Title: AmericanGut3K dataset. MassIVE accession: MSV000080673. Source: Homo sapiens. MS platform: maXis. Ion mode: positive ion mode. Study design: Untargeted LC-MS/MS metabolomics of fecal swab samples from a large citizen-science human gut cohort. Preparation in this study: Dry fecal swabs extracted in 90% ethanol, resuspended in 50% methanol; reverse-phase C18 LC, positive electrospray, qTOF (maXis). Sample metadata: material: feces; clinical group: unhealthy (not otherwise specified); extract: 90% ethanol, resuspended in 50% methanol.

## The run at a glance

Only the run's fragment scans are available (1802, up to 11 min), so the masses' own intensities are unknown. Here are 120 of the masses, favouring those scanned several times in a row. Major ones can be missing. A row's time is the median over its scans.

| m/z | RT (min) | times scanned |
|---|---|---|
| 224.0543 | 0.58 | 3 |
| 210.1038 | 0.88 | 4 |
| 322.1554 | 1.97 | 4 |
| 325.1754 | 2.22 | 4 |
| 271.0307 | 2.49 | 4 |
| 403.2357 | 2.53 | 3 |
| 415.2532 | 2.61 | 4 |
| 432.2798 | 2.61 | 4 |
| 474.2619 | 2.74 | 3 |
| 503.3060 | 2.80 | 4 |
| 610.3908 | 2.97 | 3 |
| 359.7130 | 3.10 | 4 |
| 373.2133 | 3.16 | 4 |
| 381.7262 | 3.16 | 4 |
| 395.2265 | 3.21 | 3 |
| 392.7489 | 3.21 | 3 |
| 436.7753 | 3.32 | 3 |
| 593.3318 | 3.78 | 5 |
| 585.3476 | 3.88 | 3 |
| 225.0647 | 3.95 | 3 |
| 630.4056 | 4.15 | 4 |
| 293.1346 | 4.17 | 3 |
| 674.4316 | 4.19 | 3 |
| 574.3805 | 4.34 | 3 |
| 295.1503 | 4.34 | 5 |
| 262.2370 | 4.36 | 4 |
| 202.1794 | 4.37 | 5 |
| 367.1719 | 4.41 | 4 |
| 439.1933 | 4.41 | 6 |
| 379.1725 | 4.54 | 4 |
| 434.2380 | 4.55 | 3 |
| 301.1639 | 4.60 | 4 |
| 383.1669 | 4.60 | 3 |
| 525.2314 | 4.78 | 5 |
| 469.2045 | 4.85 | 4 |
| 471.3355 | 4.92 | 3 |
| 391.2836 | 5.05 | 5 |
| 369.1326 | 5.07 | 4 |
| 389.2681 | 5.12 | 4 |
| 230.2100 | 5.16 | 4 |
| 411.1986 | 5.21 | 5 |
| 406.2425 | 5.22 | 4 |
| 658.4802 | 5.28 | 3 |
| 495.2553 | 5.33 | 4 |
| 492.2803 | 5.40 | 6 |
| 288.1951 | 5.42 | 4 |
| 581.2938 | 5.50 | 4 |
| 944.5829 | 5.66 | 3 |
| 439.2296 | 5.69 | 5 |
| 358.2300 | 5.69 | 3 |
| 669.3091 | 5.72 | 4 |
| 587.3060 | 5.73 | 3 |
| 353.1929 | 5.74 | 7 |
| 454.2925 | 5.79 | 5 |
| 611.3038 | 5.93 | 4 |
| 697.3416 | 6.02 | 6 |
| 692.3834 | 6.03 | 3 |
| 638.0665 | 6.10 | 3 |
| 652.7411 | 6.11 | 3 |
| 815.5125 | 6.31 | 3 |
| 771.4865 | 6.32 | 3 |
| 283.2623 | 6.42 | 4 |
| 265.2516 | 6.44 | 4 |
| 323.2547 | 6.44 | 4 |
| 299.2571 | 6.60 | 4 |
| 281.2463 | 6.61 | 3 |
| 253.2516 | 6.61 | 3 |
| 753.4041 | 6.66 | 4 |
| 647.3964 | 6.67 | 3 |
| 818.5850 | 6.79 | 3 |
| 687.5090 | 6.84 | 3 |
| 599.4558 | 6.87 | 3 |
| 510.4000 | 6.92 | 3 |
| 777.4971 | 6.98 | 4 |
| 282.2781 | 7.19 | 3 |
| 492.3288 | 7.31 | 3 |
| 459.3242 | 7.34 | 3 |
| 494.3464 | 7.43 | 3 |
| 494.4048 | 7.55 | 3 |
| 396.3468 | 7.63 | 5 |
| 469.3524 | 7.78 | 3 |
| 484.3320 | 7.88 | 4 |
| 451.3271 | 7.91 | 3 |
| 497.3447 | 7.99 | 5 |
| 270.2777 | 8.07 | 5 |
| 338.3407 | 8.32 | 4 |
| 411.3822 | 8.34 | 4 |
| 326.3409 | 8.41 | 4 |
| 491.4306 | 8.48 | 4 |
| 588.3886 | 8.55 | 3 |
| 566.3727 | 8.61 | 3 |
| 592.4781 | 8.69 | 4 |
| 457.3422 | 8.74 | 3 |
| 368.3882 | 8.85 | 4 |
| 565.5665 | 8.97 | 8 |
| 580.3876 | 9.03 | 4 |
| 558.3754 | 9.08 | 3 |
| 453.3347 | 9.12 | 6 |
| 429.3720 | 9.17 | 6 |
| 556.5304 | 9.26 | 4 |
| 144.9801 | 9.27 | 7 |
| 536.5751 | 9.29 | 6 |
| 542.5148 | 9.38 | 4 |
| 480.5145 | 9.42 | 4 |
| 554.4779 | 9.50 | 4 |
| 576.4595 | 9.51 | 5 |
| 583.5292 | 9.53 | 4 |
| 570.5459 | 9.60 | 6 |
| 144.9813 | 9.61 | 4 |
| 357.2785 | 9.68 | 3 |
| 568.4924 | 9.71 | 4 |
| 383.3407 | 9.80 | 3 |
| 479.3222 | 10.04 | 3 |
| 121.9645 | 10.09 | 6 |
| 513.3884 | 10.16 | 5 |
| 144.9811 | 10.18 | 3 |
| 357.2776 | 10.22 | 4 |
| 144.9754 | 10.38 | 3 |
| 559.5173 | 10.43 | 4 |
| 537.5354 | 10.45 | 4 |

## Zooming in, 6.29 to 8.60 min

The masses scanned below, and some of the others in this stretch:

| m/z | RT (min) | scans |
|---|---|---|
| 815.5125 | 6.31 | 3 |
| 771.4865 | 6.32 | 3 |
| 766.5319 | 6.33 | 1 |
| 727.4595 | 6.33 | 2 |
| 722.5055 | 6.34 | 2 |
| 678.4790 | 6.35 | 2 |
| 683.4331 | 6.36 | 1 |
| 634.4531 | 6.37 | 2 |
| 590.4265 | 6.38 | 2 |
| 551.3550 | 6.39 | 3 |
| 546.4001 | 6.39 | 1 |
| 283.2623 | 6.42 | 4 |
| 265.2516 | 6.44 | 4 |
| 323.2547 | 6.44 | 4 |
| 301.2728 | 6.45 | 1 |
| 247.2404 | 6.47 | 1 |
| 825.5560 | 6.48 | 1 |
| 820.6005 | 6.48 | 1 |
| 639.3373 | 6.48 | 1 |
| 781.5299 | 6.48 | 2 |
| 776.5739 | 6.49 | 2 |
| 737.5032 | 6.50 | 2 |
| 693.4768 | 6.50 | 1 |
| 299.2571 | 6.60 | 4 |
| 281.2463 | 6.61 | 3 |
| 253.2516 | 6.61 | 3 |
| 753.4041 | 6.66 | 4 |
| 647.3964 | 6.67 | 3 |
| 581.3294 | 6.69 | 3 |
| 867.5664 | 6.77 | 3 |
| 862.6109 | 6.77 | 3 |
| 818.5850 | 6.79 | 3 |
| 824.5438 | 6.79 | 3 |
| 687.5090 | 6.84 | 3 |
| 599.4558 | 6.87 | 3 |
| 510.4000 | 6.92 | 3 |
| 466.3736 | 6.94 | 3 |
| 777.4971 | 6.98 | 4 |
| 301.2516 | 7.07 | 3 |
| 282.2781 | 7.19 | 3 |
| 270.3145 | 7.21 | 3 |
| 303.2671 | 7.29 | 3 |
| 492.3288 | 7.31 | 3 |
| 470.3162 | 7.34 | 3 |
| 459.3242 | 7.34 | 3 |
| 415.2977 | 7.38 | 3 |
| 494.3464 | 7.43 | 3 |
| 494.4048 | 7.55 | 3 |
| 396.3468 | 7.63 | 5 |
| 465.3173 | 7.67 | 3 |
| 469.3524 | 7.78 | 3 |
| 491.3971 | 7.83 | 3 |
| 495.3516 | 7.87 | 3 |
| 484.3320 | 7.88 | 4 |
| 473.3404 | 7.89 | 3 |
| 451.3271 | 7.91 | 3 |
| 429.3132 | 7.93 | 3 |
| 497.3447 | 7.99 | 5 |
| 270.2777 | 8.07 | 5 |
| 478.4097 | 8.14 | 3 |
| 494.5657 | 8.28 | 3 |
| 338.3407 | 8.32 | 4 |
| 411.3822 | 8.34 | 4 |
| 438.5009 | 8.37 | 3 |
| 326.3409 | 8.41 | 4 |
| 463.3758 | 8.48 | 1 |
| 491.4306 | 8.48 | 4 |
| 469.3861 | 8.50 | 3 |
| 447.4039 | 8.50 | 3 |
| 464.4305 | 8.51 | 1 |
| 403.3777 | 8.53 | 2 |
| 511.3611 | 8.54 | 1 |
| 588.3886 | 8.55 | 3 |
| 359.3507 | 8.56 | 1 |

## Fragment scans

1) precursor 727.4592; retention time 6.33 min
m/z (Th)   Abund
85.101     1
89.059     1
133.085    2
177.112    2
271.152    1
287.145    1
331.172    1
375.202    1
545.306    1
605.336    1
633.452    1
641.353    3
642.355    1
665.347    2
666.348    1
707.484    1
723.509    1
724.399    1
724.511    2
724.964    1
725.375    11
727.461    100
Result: Composition C37H68NaO12+; not identified further. Another ion of the same compound would help confirm this.

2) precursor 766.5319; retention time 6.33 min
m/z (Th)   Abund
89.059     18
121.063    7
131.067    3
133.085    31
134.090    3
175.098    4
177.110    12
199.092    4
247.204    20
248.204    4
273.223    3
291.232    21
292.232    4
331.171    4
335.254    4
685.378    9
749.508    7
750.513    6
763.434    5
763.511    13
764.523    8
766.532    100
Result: Ion formula probably C39H76NO13+.
Peak assignments:
  766.532 C39H76NO13+ (precursor)
  335.254 C21H35O3+
  331.171 C16H27O7+
  291.232 C19H31O2+
  247.204 C17H27O+
  175.098 C11H13NO+•
  133.085 C6H13O3+
  121.063 C8H9O+
  89.059 C4H9O2+
Chance of each structure for C39H72O13 [M+NH4]+:
  48% CCCCCCCCCc1ccc(OCCOCCOCCOCCOCCOCCOCCOCCOCCOCCOCCOCCO)cc1
  52% not listed

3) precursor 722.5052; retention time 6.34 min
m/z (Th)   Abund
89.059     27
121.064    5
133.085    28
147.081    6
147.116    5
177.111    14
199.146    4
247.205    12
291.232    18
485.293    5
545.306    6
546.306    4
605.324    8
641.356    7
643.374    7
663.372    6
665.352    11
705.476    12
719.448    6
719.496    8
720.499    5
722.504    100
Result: Likely CCCCCCCCCc1ccc(OCCOCCOCCOCCOCCOCCOCCOCCOCCOCCOCCO)cc1 (C37H68O12, [M+NH4]+). Likely class: Phenol ethers.
Peak assignments:
  722.504 C37H72NO12+ (precursor)
  705.476 C37H69O12+ loss of NH3
  485.293 C22H45O11+
  247.205 C17H27O+
  199.146 C15H19+
  147.116 C11H15+
  133.085 C6H13O3+
  121.064 C8H9O+
  89.059 C4H9O2+
Chance of each structure for C37H68O12 [M+NH4]+:
  71% CCCCCCCCCc1ccc(OCCOCCOCCOCCOCCOCCOCCOCCOCCOCCOCCO)cc1
  29% not listed

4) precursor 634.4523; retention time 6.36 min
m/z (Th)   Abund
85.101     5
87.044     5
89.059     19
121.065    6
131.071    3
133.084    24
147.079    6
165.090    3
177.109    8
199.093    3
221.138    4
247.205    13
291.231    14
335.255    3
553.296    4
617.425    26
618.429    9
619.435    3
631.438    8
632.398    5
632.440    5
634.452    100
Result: [M+NH4]+ of C33H60O10; best candidate, uncertain: Nonoxynol-9, CCCCCCCCCc1ccc(OCCOCCOCCOCCOCCOCCOCCOCCOCCO)cc1. Likely class: Phenol ethers.
Peak assignments:
  634.452 C33H64NO10+ (precursor)
  617.425 C33H61O10+ loss of NH3
  335.255 C21H35O3+
  291.231 C19H31O2+
  247.205 C17H27O+
  221.138 C10H21O5+
  165.090 C10H13O2+
  147.079 C10H11O+
  121.065 C8H9O+
  89.059 C4H9O2+
  87.044 C4H7O2+
  85.101 C6H13+
Chance of each structure for C33H60O10 [M+NH4]+:
  51% Nonoxynol-9, CCCCCCCCCc1ccc(OCCOCCOCCOCCOCCOCCOCCOCCOCCO)cc1
  7% CCC(C)CCC(CC)c1ccc(OCCOCCOCCOCCOCCOCCOCCOCCOCCO)cc1
  6% CCC(C)CC(C)(CC)c1ccc(OCCOCCOCCOCCOCCOCCOCCOCCOCCO)cc1
  5% CCCCCCC(C)(C)c1ccc(OCCOCCOCCOCCOCCOCCOCCOCCOCCO)cc1
  31% not listed

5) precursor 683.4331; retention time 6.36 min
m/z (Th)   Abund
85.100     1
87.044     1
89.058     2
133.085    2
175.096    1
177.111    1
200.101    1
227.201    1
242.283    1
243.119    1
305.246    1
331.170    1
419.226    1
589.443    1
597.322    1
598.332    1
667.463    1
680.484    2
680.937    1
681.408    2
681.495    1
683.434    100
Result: C35H64NaO11+; most likely C35H64O11 as [M+Na]+. No structure assigned. Another ion of the same compound would help confirm this.
Peak assignments:
  683.434 C35H64NaO11+ (precursor)
  598.332 C29H51NaO11+•
  597.322 C29H50NaO11+ loss of C6H14
  419.226 C20H35O9+
  331.170 C14H28NaO7+
  305.246 C20H33O2+
  243.119 C10H20NaO5+
  227.201 C14H27O2+
  175.096 C8H15O4+
  133.085 C6H13O3+
  89.058 C4H9O2+
  87.044 C4H7O2+
  85.100 C6H13+

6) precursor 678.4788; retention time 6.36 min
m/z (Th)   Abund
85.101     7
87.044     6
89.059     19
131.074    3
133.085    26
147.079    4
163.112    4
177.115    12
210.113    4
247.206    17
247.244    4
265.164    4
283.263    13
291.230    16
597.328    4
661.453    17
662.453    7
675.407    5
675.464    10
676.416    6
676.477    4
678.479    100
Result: Elutes with scan 5, and together they fit one molecule, C35H64O11, as [M+Na]+ there and [M+NH4]+ here. The ion is then C35H68NO11+.
Peak assignments:
  291.230 C19H31O2+
  283.263 C18H35O2+
  265.164 C12H25O6+
  147.079 C10H11O+
  133.085 C6H13O3+
  89.059 C4H9O2+
  87.044 C4H7O2+
  85.101 C6H13+

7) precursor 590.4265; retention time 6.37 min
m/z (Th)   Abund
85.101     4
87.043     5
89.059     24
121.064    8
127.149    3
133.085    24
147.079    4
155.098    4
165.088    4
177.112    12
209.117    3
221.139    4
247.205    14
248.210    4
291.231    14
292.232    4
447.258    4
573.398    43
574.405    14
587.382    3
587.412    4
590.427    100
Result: C31H60NO9+; most likely C31H56O9 as [M+NH4]+. No structure assigned.
Peak assignments:
  590.427 C31H60NO9+ (precursor)
  573.398 C31H57O9+ loss of NH3
  447.258 C22H39O9+ loss of C9H21N
  291.231 C19H31O2+
  247.205 C17H27O+
  209.117 C12H17O3+
  147.079 C10H11O+
  121.064 C8H9O+
  87.043 C4H7O2+
  85.101 C6H13+
Chance of each structure for C31H56O9 [M+NH4]+:
  19% CCCCCCC(C)(C)c1ccc(OCCOCCOCCOCCOCCOCCOCCOCCO)cc1
  18% CCCCCCCCCc1ccc(OCCOCCOCCOCCOCCOCCOCCOCCO)cc1
  63% not listed

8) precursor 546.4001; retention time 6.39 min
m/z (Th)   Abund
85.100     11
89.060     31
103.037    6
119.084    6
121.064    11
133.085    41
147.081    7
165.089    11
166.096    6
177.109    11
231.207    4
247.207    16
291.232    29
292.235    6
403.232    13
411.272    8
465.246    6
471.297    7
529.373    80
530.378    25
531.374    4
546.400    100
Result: C29H56NO8+; most likely C29H52O8 as [M+NH4]+. No structure assigned.
Peak assignments:
  546.400 C29H56NO8+ (precursor)
  529.373 C29H53O8+ loss of NH3
  403.232 C20H35O8+ loss of C9H21N
  291.232 C19H31O2+
  165.089 C10H13O2+
  147.081 C10H11O+
  121.064 C8H9O+
  119.084 C9H11+
  103.037 C4H7O3+
  85.100 C6H13+
Chance of each structure for C29H52O8 [M+NH4]+:
  21% CCCCCCC(C)(C)c1ccc(OCCOCCOCCOCCOCCOCCOCCO)cc1
  12% CCCCCCCCCc1ccc(OCCOCCOCCOCCOCCOCCOCCO)cc1
  67% not listed

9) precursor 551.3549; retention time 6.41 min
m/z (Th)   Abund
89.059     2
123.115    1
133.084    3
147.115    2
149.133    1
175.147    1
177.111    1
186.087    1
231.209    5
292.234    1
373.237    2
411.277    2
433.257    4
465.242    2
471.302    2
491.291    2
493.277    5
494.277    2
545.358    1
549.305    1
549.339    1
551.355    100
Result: Elutes with scan 8, and the two masses fit one molecule, C29H52O8, as [M+NH4]+ there and [M+Na]+ here. That would make the ion C29H52NaO8+.
Peak assignments:
  551.355 C29H52NaO8+ (precursor)
  493.277 C25H42NaO8+ loss of C4H10
  465.242 C23H38NaO8+ loss of C6H14
  231.209 C17H27+
  175.147 C13H19+
  147.115 C11H15+
  123.115 C9H15+

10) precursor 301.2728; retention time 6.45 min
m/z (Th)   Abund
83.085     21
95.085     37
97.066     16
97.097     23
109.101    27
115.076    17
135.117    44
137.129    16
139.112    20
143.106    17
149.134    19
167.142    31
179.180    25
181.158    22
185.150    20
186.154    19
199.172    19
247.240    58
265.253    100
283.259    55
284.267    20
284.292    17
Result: Composition C18H37O3+; not identified further. A better scan would help confirm this.

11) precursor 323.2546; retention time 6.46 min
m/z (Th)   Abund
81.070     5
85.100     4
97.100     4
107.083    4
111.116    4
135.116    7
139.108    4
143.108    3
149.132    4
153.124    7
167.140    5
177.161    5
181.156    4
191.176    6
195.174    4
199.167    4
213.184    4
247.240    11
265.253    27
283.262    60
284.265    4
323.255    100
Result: Ion formula probably C18H36NaO3+.
Peak assignments:
  323.255 C18H36NaO3+ (precursor)
  283.262 C18H35O2+ loss of HNaO
  265.253 C18H33O+
  247.240 C18H31+
  213.184 C13H25O2+ loss of C5H11NaO
  199.167 C12H23O2+ loss of C6H13NaO
  195.174 C13H23O+
  181.156 C10H22NaO+ loss of C8H14O2
  167.140 C9H20NaO+ loss of C9H16O2
  153.124 C8H18NaO+ loss of C10H18O2
  149.132 C11H17+
  139.108 C7H16NaO+ loss of C11H20O2
  135.116 C10H15+
  111.116 C8H15+
  97.100 C7H13+
  85.100 C6H13+
  81.070 C6H9+

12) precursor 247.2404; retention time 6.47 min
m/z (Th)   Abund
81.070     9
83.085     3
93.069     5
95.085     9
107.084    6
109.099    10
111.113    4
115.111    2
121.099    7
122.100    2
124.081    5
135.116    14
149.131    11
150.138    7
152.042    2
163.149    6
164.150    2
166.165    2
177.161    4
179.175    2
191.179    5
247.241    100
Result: Composition C18H31+; not identified further. A better scan would help confirm this.

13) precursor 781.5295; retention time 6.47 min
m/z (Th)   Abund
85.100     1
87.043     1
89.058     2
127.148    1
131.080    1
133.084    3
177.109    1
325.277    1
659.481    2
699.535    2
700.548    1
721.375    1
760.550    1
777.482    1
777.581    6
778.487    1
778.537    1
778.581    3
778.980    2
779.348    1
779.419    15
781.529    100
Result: Ion formula probably C38H78NaO14+. Another ion of the same compound would help confirm this.

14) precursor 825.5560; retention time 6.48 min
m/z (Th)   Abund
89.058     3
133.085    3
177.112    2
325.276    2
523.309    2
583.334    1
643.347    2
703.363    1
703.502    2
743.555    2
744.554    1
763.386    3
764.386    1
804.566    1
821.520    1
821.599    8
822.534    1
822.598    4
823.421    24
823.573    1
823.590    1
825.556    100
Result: Ion formula probably C40H82NaO15+. Another ion of the same compound would help confirm this.

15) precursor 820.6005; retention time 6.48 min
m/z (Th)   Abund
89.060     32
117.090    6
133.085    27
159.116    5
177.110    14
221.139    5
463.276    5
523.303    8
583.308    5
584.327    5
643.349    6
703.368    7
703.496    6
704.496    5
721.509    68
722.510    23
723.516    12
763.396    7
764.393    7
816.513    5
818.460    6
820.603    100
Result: By mass alone: 159.116 C12H15+, 89.060 C4H9O2+. Often a marker: 89.060 (polyethylene glycol unit); isomers are possible.

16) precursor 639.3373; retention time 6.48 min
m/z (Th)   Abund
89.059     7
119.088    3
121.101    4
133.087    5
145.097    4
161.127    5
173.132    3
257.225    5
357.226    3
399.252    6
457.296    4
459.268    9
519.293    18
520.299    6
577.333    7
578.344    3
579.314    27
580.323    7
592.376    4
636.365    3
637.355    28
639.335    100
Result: Ion formula probably C31H52NaO12+. A better scan would help confirm this.
Peak assignments:
  639.335 C31H52NaO12+ (precursor)
  580.323 C31H48O10+•
  577.333 C30H50NaO9+ loss of CH2O3
  459.268 C25H40NaO6+ loss of C6H12O6
  457.296 C21H45O10+ loss of C10H7NaO2
  357.226 C19H33O6+
  257.225 C19H29+
  173.132 C13H17+
  121.101 C9H13+
  89.059 C4H9O2+

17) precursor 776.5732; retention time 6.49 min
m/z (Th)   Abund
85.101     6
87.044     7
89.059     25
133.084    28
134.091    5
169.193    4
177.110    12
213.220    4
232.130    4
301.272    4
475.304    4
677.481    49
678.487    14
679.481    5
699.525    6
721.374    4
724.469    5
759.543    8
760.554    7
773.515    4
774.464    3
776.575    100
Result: Neutral losses: NH3 to 759.543. By mass alone: 89.059 C4H9O2+, 87.044 C4H7O2+, 85.101 C6H13+. Often a marker: 89.059 (polyethylene glycol unit); isomers are possible.

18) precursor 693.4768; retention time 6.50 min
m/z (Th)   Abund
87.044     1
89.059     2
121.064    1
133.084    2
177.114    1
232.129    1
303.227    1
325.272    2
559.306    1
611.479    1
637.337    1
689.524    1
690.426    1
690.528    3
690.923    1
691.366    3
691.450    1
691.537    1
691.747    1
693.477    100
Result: Ion formula probably C36H69O12+. A better scan would help confirm this.

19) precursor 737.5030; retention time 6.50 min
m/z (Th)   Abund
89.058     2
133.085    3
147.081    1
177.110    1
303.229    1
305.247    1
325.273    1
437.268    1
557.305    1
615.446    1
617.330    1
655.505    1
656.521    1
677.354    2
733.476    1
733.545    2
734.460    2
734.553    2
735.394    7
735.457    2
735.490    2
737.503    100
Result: Ion formula probably C36H74NaO13+. Another ion of the same compound would help confirm this.

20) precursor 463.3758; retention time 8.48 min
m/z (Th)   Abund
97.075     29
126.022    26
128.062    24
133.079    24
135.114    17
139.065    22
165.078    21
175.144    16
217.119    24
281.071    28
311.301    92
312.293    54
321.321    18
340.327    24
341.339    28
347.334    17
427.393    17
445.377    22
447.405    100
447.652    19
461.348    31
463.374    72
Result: Composition C29H51O4+; not identified further. A better scan would help confirm this. Much of the strong signal is not assigned to this ion.

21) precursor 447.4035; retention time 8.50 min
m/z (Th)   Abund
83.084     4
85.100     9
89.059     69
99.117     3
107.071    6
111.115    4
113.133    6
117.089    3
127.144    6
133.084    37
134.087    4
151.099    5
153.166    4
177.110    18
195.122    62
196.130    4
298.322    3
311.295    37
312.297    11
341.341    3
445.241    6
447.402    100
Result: Tentatively 2-[2-[2-(2-octadecoxyethoxy)ethoxy]ethoxy]ethanol, CCCCCCCCCCCCCCCCCCOCCOCCOCCOCCO or a related isomer (C26H54O5, [M+H]+). Likely class: Organooxygen compounds.
Peak assignments:
  447.402 C26H55O5+ (precursor)
  341.341 C22H45O2+ loss of C4H10O3
  195.122 C8H19O5+
  117.089 C6H13O2+
  99.117 C7H15+
  85.100 C6H13+
  83.084 C6H11+

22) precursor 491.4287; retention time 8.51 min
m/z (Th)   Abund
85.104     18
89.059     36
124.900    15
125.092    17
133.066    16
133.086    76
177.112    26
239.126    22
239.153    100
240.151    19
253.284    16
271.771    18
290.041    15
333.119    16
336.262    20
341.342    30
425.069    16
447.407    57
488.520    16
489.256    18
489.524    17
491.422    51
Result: By mass alone: 133.086 C6H13O3+, 89.059 C4H9O2+. Often a marker: 133.086 (polyethylene glycol unit), 89.059 (polyethylene glycol unit); isomers are possible.

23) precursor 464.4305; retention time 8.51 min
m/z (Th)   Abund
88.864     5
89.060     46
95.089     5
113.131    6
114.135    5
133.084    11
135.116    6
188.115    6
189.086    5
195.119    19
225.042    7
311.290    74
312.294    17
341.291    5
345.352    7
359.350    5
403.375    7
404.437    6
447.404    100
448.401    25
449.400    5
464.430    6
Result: Appears at about the same time as scan 21, and together they fit one molecule, C26H54O5, as [M+H]+ there and [M+NH4]+ here. The ion is then C26H58NO5+.
Peak assignments:
  464.430 C26H58NO5+ (precursor)
  447.404 C26H55O5+ loss of NH3
  403.375 C24H51O4+ loss of C2H7NO
  359.350 C22H47O3+ loss of C4H11NO2
  345.352 C25H45+
  135.116 C10H15+
  113.131 C8H17+
Chance of each structure for C26H54O5 [M+NH4]+:
  31% 2-[2-[2-(2-octadecoxyethoxy)ethoxy]ethoxy]ethanol, CCCCCCCCCCCCCCCCCCOCCOCCOCCOCCO
  69% not listed

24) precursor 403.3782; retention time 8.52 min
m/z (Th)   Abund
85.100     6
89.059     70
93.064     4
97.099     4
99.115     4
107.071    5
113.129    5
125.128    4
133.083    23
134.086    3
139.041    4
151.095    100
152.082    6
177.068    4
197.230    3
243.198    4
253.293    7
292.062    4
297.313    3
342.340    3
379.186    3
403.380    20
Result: C24H51O4+; most likely C24H50O4 as [M+H]+. No structure assigned. A better scan would help confirm this.
Peak assignments:
  403.380 C24H51O4+ (precursor)
  151.095 C6H15O4+
  107.071 C4H11O3+
  85.100 C6H13+
Chance of each structure for C24H50O4 [M+H]+:
  39% 2-[2-(2-octadecoxyethoxy)ethoxy]ethanol, CCCCCCCCCCCCCCCCCCOCCOCCOCCO
  3% 1-[2-[2-(2-nonoxyethoxy)ethoxy]ethoxy]nonane, CCCCCCCCCOCCOCCOCCOCCCCCCCCC
  58% not listed

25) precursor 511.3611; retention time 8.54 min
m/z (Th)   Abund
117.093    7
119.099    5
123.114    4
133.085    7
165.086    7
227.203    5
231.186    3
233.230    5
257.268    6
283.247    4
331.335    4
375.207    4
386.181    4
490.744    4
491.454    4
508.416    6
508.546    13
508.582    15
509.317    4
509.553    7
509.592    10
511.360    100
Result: Ion formula probably C27H52NaO7+. Another ion of the same compound would help confirm this.

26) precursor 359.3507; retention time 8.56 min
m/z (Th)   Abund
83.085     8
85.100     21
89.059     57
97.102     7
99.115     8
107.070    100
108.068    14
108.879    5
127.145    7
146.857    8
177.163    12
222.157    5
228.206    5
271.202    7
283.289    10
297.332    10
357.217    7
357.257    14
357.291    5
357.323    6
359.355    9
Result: C22H47O3+; most likely C22H46O3 as [M+H]+. No structure assigned. A better scan would help confirm this.
Peak assignments:
  177.163 C13H21+
  107.070 C4H11O3+
  97.102 C7H13+
  85.100 C6H13+
  83.085 C6H11+
Chance of each structure for C22H46O3 [M+H]+:
  44% 2-(2-octadecoxyethoxy)ethanol, CCCCCCCCCCCCCCCCCCOCCOCCO
  5% 2-[2-(16-methylheptadecoxy)ethoxy]ethanol, CC(C)CCCCCCCCCCCCCCCOCCOCCO
  51% not listed

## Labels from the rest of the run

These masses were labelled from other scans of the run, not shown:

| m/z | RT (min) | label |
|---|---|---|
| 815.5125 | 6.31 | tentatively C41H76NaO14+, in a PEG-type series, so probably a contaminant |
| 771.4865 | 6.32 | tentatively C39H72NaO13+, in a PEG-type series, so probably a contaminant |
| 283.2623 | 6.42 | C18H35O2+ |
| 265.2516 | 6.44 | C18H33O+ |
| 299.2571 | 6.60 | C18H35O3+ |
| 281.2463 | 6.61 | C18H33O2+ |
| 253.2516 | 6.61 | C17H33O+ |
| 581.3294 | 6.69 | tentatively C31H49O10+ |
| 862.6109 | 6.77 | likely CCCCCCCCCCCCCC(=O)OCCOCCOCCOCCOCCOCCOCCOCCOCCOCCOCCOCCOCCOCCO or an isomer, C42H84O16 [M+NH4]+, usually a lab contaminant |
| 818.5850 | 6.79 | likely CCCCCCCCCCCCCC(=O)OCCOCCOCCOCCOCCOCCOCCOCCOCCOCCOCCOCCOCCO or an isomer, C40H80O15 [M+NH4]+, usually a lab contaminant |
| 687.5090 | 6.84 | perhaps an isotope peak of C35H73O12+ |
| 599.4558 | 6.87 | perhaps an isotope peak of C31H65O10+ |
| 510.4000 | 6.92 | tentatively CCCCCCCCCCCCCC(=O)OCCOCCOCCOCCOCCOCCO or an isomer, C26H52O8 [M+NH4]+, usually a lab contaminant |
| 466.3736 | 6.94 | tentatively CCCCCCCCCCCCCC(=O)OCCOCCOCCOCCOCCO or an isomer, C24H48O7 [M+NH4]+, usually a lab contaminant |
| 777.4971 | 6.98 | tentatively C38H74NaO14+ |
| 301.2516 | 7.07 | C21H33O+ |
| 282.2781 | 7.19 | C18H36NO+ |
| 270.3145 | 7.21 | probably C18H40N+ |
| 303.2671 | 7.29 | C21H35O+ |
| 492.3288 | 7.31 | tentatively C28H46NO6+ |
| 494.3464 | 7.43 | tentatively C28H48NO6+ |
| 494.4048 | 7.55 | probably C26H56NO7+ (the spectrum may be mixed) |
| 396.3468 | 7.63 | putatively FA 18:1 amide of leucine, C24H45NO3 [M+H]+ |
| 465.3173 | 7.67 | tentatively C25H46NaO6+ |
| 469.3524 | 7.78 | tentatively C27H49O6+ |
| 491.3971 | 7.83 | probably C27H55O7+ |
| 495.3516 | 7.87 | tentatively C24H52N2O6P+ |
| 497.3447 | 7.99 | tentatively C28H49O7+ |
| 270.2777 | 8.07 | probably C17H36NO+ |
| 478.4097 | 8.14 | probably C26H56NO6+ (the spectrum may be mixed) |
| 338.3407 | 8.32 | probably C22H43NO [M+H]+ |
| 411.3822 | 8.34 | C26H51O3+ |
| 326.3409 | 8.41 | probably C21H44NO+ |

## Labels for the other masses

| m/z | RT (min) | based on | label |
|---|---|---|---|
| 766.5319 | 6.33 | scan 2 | tentatively C39H76NO13+, in a PEG-type series, so probably a contaminant |
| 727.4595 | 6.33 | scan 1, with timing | probably [M+Na]+ of the molecule that gives 722.5055 (C37H68O12), usually a lab contaminant |
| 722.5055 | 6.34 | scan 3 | likely CCCCCCCCCc1ccc(OCCOCCOCCOCCOCCOCCOCCOCCOCCOCCOCCO)cc1, C37H68O12 [M+NH4]+, usually a lab contaminant |
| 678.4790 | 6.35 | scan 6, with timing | probably [M+NH4]+ of the molecule that gives 683.4331 (C35H64O11), in a PEG-type series, so probably a contaminant |
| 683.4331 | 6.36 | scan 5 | probably C35H64O11 [M+Na]+, in a PEG-type series, so probably a contaminant |
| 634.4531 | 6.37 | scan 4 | tentatively Nonoxynol-9, C33H60O10 [M+NH4]+, usually a lab contaminant |
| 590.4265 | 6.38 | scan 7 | probably C31H56O9 [M+NH4]+, in a PEG-type series, so probably a contaminant |
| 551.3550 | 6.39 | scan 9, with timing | probably [M+Na]+ of the molecule that gives 546.4001 (C29H52O8), in a PEG-type series, so probably a contaminant |
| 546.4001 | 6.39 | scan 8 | probably C29H52O8 [M+NH4]+, in a PEG-type series, so probably a contaminant |
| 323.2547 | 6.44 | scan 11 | tentatively C18H36NaO3+ |
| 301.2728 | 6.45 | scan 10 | probably C18H37O3+ |
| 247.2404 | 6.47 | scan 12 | probably C18H31+ |
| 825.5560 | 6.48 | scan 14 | tentatively C40H82NaO15+ |
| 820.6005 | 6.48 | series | probably a PEG-type polymer or detergent, in a series 44.026 Da apart in neutral mass |
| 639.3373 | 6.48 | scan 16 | tentatively C31H52NaO12+ |
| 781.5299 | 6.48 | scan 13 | tentatively C38H78NaO14+ |
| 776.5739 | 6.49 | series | probably a PEG-type polymer or detergent, in a series 44.026 Da apart in neutral mass |
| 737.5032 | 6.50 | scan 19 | tentatively C36H74NaO13+ |
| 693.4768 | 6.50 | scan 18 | tentatively C36H69O12+ |
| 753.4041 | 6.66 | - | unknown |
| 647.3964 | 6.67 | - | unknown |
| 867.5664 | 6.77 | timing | probably [M+Na]+ of the molecule that gives 862.6109 (C42H84O16), usually a lab contaminant |
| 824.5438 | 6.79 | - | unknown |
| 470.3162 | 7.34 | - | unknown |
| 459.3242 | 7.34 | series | probably a PEG-type polymer or detergent, in a series 44.026 Da apart in neutral mass |
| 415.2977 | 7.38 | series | probably a PEG-type polymer or detergent, in a series 44.026 Da apart in neutral mass |
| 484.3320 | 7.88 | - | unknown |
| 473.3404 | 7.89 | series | probably a PEG-type polymer or detergent, in a series 44.026 Da apart in neutral mass |
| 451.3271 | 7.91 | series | probably a PEG-type polymer or detergent, in a series 44.026 Da apart in neutral mass |
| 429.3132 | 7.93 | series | probably a PEG-type polymer or detergent, in a series 44.026 Da apart in neutral mass |
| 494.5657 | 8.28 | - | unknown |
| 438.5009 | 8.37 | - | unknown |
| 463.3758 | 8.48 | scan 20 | probably C29H51O4+ (the spectrum may be mixed) |
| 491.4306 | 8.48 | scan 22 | unknown |
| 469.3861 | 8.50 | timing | probably [M+Na]+ of the molecule that gives 447.4039 (C26H54O5), usually a lab contaminant |
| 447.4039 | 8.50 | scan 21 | tentatively 2-[2-[2-(2-octadecoxyethoxy)ethoxy]ethoxy]ethanol or an isomer, C26H54O5 [M+H]+, usually a lab contaminant |
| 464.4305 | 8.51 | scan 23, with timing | probably [M+NH4]+ of the molecule that gives 447.4039 (C26H54O5), usually a lab contaminant |
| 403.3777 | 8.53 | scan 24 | probably C24H50O4 [M+H]+ |
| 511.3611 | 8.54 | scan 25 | tentatively C27H52NaO7+ |
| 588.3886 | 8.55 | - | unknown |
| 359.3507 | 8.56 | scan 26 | probably C22H46O3 [M+H]+ |

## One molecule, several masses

- At 6.34 min, 2 masses probably come from one molecule, likely CCCCCCCCCc1ccc(OCCOCCOCCOCCOCCOCCOCCOCCOCCOCCOCCO)cc1 (C37H68O12), usually a lab contaminant: 722.5055 [M+NH4]+ and 727.4595 [M+Na]+.
- At 6.36 min, 2 masses probably come from one molecule, C35H64O11, in a PEG-type series, so probably a contaminant: 683.4331 [M+Na]+ and 678.4790 [M+NH4]+.
- At 6.39 min, 2 masses probably come from one molecule, C29H52O8, in a PEG-type series, so probably a contaminant: 546.4001 [M+NH4]+ and 551.3550 [M+Na]+.
- At 6.77 min, 2 masses probably come from one molecule, likely CCCCCCCCCCCCCC(=O)OCCOCCOCCOCCOCCOCCOCCOCCOCCOCCOCCOCCOCCOCCO or an isomer (C42H84O16), usually a lab contaminant: 862.6109 [M+NH4]+ and 867.5664 [M+Na]+.
- At 8.50 min, 3 masses probably come from one molecule, tentatively 2-[2-[2-(2-octadecoxyethoxy)ethoxy]ethoxy]ethanol or an isomer (C26H54O5), usually a lab contaminant: 447.4039 [M+H]+, 469.3861 [M+Na]+ and 464.4305 [M+NH4]+.